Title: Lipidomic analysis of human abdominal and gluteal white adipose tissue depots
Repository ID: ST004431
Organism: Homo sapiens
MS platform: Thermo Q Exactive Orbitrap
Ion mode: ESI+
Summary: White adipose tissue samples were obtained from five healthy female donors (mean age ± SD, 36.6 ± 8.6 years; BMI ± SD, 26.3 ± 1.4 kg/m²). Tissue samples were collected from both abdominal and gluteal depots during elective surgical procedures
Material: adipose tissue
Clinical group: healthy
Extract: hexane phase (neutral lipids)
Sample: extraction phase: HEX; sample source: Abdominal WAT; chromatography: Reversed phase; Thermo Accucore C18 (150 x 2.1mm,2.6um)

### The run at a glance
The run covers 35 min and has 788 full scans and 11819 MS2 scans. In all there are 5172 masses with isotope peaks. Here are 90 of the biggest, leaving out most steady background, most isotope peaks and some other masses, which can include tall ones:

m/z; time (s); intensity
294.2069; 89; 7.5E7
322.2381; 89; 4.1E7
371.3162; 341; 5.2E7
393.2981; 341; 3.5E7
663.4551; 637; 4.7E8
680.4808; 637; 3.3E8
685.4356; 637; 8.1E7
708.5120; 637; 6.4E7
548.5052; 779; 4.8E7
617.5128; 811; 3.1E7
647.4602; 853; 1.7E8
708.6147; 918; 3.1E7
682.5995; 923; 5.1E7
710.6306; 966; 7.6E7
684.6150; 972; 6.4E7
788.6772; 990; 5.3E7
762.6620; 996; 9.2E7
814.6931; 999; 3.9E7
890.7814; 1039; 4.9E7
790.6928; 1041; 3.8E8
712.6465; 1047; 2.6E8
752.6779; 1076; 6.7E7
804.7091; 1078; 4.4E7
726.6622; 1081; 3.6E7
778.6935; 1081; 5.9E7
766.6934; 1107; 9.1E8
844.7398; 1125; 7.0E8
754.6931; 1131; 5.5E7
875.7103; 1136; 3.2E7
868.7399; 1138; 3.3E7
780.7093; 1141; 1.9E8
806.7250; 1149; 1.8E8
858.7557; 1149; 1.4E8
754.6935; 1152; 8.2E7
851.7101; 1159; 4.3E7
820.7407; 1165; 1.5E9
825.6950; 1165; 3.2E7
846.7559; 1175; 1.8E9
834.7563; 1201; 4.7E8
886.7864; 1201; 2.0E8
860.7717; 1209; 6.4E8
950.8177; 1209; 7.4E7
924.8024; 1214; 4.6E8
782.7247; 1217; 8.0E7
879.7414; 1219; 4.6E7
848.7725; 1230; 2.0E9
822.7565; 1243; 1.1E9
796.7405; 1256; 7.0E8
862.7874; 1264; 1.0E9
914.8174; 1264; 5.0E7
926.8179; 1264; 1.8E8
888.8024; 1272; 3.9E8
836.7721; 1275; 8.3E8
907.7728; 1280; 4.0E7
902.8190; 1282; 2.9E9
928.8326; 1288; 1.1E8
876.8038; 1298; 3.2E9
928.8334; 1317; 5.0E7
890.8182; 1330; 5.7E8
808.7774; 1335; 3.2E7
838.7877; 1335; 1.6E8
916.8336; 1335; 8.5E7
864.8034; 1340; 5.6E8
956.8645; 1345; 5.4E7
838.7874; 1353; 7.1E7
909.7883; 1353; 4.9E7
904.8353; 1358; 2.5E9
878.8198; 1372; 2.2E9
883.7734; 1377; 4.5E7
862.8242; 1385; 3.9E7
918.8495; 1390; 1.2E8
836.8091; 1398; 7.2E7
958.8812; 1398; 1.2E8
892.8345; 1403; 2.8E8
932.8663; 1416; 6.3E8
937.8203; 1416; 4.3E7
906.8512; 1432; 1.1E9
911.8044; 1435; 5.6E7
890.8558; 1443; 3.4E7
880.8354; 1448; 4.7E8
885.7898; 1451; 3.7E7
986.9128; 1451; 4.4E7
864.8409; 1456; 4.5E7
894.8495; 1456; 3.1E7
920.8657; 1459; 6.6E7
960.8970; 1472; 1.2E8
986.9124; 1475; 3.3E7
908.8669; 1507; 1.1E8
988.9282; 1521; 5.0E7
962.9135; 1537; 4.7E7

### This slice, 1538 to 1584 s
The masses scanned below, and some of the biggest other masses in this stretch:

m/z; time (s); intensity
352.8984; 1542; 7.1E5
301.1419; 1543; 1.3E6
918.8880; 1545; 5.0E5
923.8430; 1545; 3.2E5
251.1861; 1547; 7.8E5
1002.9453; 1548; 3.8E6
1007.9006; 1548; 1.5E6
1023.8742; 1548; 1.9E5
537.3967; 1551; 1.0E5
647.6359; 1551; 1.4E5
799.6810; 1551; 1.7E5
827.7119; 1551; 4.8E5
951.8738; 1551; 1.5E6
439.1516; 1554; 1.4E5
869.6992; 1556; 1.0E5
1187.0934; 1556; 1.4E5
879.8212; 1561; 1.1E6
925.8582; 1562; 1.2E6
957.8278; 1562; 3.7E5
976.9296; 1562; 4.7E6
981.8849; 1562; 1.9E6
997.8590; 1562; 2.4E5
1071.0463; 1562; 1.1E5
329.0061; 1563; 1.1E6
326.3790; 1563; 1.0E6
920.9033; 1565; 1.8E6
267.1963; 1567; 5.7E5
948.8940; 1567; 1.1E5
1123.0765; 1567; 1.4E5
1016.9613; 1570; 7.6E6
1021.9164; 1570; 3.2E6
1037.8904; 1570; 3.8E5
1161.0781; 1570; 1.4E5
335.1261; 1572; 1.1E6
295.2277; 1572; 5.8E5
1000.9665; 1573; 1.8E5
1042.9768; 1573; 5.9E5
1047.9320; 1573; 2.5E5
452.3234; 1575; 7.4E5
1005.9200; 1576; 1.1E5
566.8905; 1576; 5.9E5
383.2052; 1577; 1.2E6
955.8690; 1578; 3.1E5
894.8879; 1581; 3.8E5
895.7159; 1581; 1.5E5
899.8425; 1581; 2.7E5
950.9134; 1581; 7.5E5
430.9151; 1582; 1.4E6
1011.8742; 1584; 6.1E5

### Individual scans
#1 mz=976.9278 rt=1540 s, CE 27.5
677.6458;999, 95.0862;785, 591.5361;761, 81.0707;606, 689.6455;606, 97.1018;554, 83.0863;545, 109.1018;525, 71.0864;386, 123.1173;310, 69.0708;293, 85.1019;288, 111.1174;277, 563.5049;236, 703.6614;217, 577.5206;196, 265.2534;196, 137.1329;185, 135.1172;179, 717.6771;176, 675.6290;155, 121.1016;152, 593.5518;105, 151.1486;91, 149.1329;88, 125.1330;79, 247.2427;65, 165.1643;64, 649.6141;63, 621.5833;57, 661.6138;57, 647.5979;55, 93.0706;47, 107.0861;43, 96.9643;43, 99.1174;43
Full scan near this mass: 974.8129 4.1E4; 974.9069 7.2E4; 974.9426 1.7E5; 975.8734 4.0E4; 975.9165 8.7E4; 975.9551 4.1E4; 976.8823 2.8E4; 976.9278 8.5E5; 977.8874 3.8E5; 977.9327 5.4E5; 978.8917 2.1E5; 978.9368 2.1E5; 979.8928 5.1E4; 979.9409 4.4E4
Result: Lipid: TG 59:1 (C62H118O6, [M+NH4]+).

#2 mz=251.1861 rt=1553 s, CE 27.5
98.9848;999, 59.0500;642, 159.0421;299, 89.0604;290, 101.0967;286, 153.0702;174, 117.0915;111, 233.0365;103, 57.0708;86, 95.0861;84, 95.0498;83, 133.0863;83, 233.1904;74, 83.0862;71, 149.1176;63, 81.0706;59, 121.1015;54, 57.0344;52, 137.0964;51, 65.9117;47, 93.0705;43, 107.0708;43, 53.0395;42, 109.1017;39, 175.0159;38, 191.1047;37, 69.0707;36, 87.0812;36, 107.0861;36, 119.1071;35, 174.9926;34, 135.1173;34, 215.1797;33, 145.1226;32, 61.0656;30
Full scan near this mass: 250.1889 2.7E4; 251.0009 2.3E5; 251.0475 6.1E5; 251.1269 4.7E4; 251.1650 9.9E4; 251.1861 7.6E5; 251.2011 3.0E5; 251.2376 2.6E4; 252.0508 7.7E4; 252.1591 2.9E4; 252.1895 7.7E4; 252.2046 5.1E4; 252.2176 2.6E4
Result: Likely formula C12H26O5 ([M+H]+, ion C12H27O5+). The spectrum may be mixed.

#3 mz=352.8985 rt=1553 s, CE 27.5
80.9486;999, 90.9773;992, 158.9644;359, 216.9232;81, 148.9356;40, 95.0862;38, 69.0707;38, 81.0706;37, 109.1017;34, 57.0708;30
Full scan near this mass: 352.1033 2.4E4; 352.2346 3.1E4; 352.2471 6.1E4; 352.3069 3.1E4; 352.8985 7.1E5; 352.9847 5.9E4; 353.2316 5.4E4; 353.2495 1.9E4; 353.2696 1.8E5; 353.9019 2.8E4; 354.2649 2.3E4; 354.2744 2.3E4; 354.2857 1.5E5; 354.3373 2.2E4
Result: Reads as inorganic or metal-containing ion.

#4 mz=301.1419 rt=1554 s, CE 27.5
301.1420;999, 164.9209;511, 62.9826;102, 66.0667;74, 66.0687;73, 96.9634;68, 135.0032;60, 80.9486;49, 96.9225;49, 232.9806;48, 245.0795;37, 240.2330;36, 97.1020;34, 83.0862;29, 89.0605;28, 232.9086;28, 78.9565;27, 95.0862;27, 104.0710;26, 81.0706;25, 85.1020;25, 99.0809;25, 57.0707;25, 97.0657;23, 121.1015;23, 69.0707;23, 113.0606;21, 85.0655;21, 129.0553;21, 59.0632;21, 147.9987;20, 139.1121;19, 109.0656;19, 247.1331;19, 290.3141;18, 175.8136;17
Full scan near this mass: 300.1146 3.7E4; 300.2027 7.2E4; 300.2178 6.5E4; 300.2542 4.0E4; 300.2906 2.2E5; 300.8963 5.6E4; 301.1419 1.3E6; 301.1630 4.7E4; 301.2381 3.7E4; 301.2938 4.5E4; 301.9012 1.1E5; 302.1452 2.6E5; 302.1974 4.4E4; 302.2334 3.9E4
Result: Ion formula probably C16H22NaO4+. A better scan would help confirm this.

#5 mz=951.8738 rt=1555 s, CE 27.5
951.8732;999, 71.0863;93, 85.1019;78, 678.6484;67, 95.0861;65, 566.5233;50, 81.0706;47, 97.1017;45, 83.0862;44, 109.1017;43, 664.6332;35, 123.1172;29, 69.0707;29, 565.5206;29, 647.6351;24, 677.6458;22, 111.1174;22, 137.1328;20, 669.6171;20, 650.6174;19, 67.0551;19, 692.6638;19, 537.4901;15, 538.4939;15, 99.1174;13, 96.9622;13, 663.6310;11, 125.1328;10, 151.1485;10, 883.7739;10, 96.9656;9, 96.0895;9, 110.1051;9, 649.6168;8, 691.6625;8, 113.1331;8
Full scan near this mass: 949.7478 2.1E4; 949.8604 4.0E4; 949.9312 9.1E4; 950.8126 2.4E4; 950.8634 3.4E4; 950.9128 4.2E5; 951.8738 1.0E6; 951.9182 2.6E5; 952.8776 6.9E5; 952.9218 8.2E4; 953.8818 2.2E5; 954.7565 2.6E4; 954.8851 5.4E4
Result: By mass alone: 97.1017 C7H13+, 95.0861 C7H11+, 85.1019 C6H13+, 81.0706 C6H9+, 71.0863 C5H11+.

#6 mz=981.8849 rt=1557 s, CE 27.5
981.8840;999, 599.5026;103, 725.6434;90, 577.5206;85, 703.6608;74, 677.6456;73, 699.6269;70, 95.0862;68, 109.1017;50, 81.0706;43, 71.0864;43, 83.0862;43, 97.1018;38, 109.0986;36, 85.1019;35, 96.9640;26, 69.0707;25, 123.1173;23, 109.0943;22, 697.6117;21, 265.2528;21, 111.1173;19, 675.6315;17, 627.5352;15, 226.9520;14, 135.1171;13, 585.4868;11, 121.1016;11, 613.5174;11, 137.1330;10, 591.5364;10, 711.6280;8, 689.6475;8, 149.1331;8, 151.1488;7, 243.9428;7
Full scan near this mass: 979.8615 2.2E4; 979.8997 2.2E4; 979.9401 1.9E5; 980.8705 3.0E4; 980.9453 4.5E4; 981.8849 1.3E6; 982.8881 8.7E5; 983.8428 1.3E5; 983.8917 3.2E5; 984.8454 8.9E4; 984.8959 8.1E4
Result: This mass peaks at the same time as that of scan 1, and together they fit one molecule, C62H118O6, as [M+NH4]+ there and [M+Na]+ here. That would make the ion C62H118NaO6+.

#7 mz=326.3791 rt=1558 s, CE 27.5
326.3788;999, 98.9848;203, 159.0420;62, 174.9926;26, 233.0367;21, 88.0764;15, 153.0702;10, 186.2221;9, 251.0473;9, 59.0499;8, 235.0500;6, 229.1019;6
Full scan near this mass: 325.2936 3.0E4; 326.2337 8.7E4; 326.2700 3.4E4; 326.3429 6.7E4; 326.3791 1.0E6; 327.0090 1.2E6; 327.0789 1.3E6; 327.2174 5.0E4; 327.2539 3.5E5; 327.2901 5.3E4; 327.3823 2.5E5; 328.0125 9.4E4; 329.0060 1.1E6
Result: Ion formula probably C22H48N+.

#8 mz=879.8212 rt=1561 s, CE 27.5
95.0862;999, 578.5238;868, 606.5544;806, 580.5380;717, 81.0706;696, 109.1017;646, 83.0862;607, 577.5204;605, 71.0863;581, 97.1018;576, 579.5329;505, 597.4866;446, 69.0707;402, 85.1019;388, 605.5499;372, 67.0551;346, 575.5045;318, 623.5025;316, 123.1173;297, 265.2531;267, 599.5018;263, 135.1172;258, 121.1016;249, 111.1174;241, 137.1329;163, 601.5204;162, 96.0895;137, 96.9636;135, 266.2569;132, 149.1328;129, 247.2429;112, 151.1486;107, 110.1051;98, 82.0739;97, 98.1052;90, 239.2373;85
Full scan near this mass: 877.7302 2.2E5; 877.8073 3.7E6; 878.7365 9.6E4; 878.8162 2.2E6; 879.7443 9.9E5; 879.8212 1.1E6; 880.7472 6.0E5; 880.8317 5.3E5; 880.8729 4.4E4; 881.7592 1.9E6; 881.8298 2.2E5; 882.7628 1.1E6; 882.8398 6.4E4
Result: By mass alone: 109.1017 C8H13+, 95.0862 C7H11+, 83.0862 C6H11+, 81.0706 C6H9+, 71.0863 C5H11+.

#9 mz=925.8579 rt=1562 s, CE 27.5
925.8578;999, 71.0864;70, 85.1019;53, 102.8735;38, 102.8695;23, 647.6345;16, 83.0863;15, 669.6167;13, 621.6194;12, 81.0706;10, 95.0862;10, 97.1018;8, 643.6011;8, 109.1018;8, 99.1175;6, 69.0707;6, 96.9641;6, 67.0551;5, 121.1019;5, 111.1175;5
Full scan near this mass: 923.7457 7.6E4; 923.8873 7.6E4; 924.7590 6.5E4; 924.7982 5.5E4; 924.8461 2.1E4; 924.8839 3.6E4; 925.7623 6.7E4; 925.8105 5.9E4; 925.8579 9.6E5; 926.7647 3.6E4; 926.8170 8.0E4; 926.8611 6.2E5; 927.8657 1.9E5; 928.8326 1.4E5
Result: Ion formula probably C59H114NaO5+.

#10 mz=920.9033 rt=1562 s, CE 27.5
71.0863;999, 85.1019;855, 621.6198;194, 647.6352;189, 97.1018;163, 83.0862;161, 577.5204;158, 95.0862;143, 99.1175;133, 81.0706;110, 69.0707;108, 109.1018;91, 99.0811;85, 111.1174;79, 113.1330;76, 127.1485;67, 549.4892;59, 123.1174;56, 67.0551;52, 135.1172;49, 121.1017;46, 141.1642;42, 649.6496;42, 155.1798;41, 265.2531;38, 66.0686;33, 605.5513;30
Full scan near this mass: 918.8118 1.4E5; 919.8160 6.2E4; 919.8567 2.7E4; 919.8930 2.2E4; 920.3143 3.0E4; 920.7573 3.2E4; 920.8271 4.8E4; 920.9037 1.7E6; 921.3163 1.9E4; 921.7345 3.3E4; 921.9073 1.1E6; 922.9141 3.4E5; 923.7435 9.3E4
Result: Ion formula probably C59H118NO5+.

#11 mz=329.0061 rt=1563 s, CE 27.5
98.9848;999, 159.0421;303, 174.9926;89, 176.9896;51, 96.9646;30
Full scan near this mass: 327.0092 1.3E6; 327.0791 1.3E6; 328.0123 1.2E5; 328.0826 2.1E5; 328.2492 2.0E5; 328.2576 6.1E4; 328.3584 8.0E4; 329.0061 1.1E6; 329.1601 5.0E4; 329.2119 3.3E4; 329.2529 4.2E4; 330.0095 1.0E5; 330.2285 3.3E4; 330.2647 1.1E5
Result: Ion formula probably C9H19Cl3O4P+. What was isolated is the M+2 isotope of that ion.

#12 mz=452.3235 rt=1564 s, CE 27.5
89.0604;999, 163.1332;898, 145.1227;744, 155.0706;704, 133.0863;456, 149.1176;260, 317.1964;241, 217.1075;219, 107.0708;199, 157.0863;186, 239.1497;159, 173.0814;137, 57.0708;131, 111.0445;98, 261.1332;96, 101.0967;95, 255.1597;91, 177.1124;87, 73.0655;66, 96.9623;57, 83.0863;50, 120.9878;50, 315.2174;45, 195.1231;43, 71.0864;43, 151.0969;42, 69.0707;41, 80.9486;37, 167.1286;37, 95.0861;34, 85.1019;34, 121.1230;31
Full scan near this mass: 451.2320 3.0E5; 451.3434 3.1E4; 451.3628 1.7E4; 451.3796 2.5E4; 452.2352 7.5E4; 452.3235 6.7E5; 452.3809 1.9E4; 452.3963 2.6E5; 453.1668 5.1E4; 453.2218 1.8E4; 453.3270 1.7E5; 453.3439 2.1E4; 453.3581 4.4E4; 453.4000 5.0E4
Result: [M+NH4]+ of C22H42O8, probably Bis[2-(2-butoxyethoxy)ethyl] hexandioate, CCCCOCCOCCOC(=O)CCCCC(=O)OCCOCCOCCCC.
Chance of each structure for C22H42O8 [M+NH4]+: Bis[2-(2-butoxyethoxy)ethyl] hexandioate, CCCCOCCOCCOC(=O)CCCCC(=O)OCCOCCOCCCC (72%); other (28%)

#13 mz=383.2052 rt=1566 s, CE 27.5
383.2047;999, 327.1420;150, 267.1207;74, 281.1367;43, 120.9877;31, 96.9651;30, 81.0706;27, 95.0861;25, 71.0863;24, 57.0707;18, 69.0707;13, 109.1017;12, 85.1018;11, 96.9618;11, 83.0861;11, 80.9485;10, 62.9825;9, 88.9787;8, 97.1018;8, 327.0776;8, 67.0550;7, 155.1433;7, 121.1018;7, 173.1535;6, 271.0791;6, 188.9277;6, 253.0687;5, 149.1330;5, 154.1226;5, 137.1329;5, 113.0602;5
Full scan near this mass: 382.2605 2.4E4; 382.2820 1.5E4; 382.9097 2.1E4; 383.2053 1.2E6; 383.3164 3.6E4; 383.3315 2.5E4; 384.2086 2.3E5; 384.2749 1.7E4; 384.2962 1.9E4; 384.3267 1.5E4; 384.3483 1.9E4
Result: [M+Na]+ of C18H32O7, probably Tributyl citrate, CCCCOC(=O)CC(O)(CC(=O)OCCCC)C(=O)OCCCC.
Chance of each structure for C18H32O7 [M+Na]+: Tributyl citrate, CCCCOC(=O)CC(O)(CC(=O)OCCCC)C(=O)OCCCC (84%); tris(2-methylpropyl) 2-hydroxypropane-1,2,3-tricarboxylate, CC(C)COC(=O)CC(O)(CC(=O)OCC(C)C)C(=O)OCC(C)C (6%); other (10%)

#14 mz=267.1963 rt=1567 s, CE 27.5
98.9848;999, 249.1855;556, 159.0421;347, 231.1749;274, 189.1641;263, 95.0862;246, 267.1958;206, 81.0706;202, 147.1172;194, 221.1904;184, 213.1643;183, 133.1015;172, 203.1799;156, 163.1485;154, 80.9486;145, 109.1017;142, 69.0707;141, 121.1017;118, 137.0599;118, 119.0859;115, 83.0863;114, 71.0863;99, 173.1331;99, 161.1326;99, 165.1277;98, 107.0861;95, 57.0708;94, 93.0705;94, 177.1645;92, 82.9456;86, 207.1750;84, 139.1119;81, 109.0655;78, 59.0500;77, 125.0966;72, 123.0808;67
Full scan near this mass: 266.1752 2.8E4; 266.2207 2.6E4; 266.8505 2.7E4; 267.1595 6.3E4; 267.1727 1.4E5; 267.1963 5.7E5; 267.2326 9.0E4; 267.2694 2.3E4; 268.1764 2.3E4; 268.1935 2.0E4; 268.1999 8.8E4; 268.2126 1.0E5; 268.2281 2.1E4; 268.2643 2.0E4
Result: Neutral losses: H2O to 249.1855, 2 H2O to 231.1749, CH2O2 to 221.1904, 3 H2O to 213.1643. The ion is C16H27O3+.

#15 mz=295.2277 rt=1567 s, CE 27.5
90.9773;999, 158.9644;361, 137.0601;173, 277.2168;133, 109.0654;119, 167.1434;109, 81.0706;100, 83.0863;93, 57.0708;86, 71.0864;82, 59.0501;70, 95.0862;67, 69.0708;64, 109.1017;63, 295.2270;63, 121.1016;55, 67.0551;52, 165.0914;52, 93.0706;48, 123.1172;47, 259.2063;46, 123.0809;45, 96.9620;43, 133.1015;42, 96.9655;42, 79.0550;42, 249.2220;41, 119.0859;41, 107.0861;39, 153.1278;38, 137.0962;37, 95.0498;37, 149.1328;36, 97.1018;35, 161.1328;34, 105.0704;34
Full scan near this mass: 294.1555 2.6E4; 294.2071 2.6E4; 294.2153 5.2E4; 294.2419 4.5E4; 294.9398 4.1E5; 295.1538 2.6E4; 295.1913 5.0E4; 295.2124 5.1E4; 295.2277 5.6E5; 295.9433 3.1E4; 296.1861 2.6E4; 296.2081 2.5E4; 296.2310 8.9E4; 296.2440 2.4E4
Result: Neutral losses: H2O to 277.2168. Likely formula C18H30O3 ([M+H]+, ion C18H31O3+). Much of the strong signal is not assigned to this ion.

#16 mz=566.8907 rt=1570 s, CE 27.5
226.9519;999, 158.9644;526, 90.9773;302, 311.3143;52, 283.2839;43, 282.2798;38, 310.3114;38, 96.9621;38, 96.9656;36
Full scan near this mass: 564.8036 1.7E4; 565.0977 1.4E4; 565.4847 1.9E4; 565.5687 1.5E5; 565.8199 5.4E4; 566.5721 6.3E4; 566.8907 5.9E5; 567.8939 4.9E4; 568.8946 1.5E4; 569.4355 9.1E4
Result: Reads as salt cluster ion.

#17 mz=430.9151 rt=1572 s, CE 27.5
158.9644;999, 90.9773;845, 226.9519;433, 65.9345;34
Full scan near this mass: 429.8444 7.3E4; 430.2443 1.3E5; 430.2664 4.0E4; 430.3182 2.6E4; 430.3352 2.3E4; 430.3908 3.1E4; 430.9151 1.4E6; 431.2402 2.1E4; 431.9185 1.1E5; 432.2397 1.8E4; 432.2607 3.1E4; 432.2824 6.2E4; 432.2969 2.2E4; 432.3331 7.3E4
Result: Reads as salt cluster ion.

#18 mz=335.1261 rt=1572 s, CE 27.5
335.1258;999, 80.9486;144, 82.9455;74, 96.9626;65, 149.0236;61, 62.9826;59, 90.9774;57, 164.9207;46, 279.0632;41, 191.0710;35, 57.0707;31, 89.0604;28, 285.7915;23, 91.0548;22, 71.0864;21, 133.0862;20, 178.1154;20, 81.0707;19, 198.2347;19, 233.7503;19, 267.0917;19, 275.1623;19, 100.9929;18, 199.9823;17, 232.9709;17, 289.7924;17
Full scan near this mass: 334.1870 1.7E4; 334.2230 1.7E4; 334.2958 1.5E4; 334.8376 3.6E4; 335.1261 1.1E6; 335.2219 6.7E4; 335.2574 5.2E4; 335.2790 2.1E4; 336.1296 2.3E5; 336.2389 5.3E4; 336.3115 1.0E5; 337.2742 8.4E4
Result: Neutral losses: C4H8 to 279.0632. The ion is C19H20NaO4+. This ion alone may not settle the call.

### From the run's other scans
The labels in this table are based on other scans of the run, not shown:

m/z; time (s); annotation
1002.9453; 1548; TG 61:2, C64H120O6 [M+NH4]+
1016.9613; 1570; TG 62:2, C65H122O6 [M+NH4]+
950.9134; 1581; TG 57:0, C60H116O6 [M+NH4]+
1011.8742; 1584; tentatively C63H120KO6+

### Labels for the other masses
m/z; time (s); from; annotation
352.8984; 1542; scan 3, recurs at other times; probably an inorganic or metal-containing ion (perhaps background, or a peak's tail)
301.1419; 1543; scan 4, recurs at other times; tentatively C16H22NaO4+ (perhaps background, or a peak's tail)
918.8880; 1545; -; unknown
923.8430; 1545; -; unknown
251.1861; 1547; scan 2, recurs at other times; probably C12H26O5 [M+H]+ (the spectrum may be mixed) (perhaps background, or a peak's tail)
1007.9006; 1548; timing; probably [M+Na]+ of the molecule that gives 1002.9453 (TG 61:2)
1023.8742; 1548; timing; probably [M+K]+ of the molecule that gives 1002.9453 (TG 61:2)
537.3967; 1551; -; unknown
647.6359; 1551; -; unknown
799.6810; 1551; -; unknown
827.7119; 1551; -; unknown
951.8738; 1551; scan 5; unknown
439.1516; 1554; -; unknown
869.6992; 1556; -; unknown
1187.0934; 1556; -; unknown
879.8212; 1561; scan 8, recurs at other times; unknown (perhaps background, or a peak's tail)
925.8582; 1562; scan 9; tentatively C59H114NaO5+
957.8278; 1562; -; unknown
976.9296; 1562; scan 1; TG 59:1, C62H118O6 [M+NH4]+
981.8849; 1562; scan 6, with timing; probably [M+Na]+ of the molecule that gives 976.9296 (TG 59:1)
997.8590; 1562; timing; probably [M+K]+ of the molecule that gives 976.9296 (TG 59:1)
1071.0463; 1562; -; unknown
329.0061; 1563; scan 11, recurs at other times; perhaps an isotope peak of C9H19Cl3O4P+ (perhaps background, or a peak's tail)
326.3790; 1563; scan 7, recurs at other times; tentatively C22H48N+ (perhaps background, or a peak's tail)
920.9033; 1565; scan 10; tentatively C59H118NO5+
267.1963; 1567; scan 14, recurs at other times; C16H27O3+ (perhaps background, or a peak's tail)
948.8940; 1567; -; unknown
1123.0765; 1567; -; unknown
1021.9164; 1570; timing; probably [M+Na]+ of the molecule that gives 1016.9613 (TG 62:2)
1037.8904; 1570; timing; probably [M+K]+ of the molecule that gives 1016.9613 (TG 62:2)
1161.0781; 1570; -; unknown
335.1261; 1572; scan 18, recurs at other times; probably C19H20NaO4+ (perhaps background, or a peak's tail)
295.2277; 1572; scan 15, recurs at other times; probably C18H30O3 [M+H]+ (the spectrum may be mixed) (perhaps background, or a peak's tail)
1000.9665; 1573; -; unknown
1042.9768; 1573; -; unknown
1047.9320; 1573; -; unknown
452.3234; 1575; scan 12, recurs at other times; likely Bis[2-(2-butoxyethoxy)ethyl] hexandioate, C22H42O8 [M+NH4]+, usually a lab contaminant (perhaps background, or a peak's tail)
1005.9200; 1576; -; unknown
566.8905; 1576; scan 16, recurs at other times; probably a salt cluster ion (perhaps background, or a peak's tail)
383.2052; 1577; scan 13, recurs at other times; likely Tributyl citrate, C18H32O7 [M+Na]+, usually a lab contaminant (perhaps background, or a peak's tail)
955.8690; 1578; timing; probably [M+Na]+ of the molecule that gives 950.9134 (TG 57:0)
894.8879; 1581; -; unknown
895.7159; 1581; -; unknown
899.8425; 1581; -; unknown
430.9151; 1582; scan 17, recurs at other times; probably a salt cluster ion (perhaps background, or a peak's tail)

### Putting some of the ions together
- At 1548 s, 3 masses probably come from one molecule, TG 61:2 (C64H120O6): 1002.9453 [M+NH4]+, 1007.9006 [M+Na]+ and 1023.8742 [M+K]+.
- At 1562 s, 3 masses probably come from one molecule, TG 59:1 (C62H118O6): 976.9296 [M+NH4]+, 981.8849 [M+Na]+ and 997.8590 [M+K]+.
- At 1570 s, 3 masses probably come from one molecule, TG 62:2 (C65H122O6): 1016.9613 [M+NH4]+, 1021.9164 [M+Na]+ and 1037.8904 [M+K]+.
- At 1581 s, 2 masses probably come from one molecule, TG 57:0 (C60H116O6): 950.9134 [M+NH4]+ and 955.8690 [M+Na]+.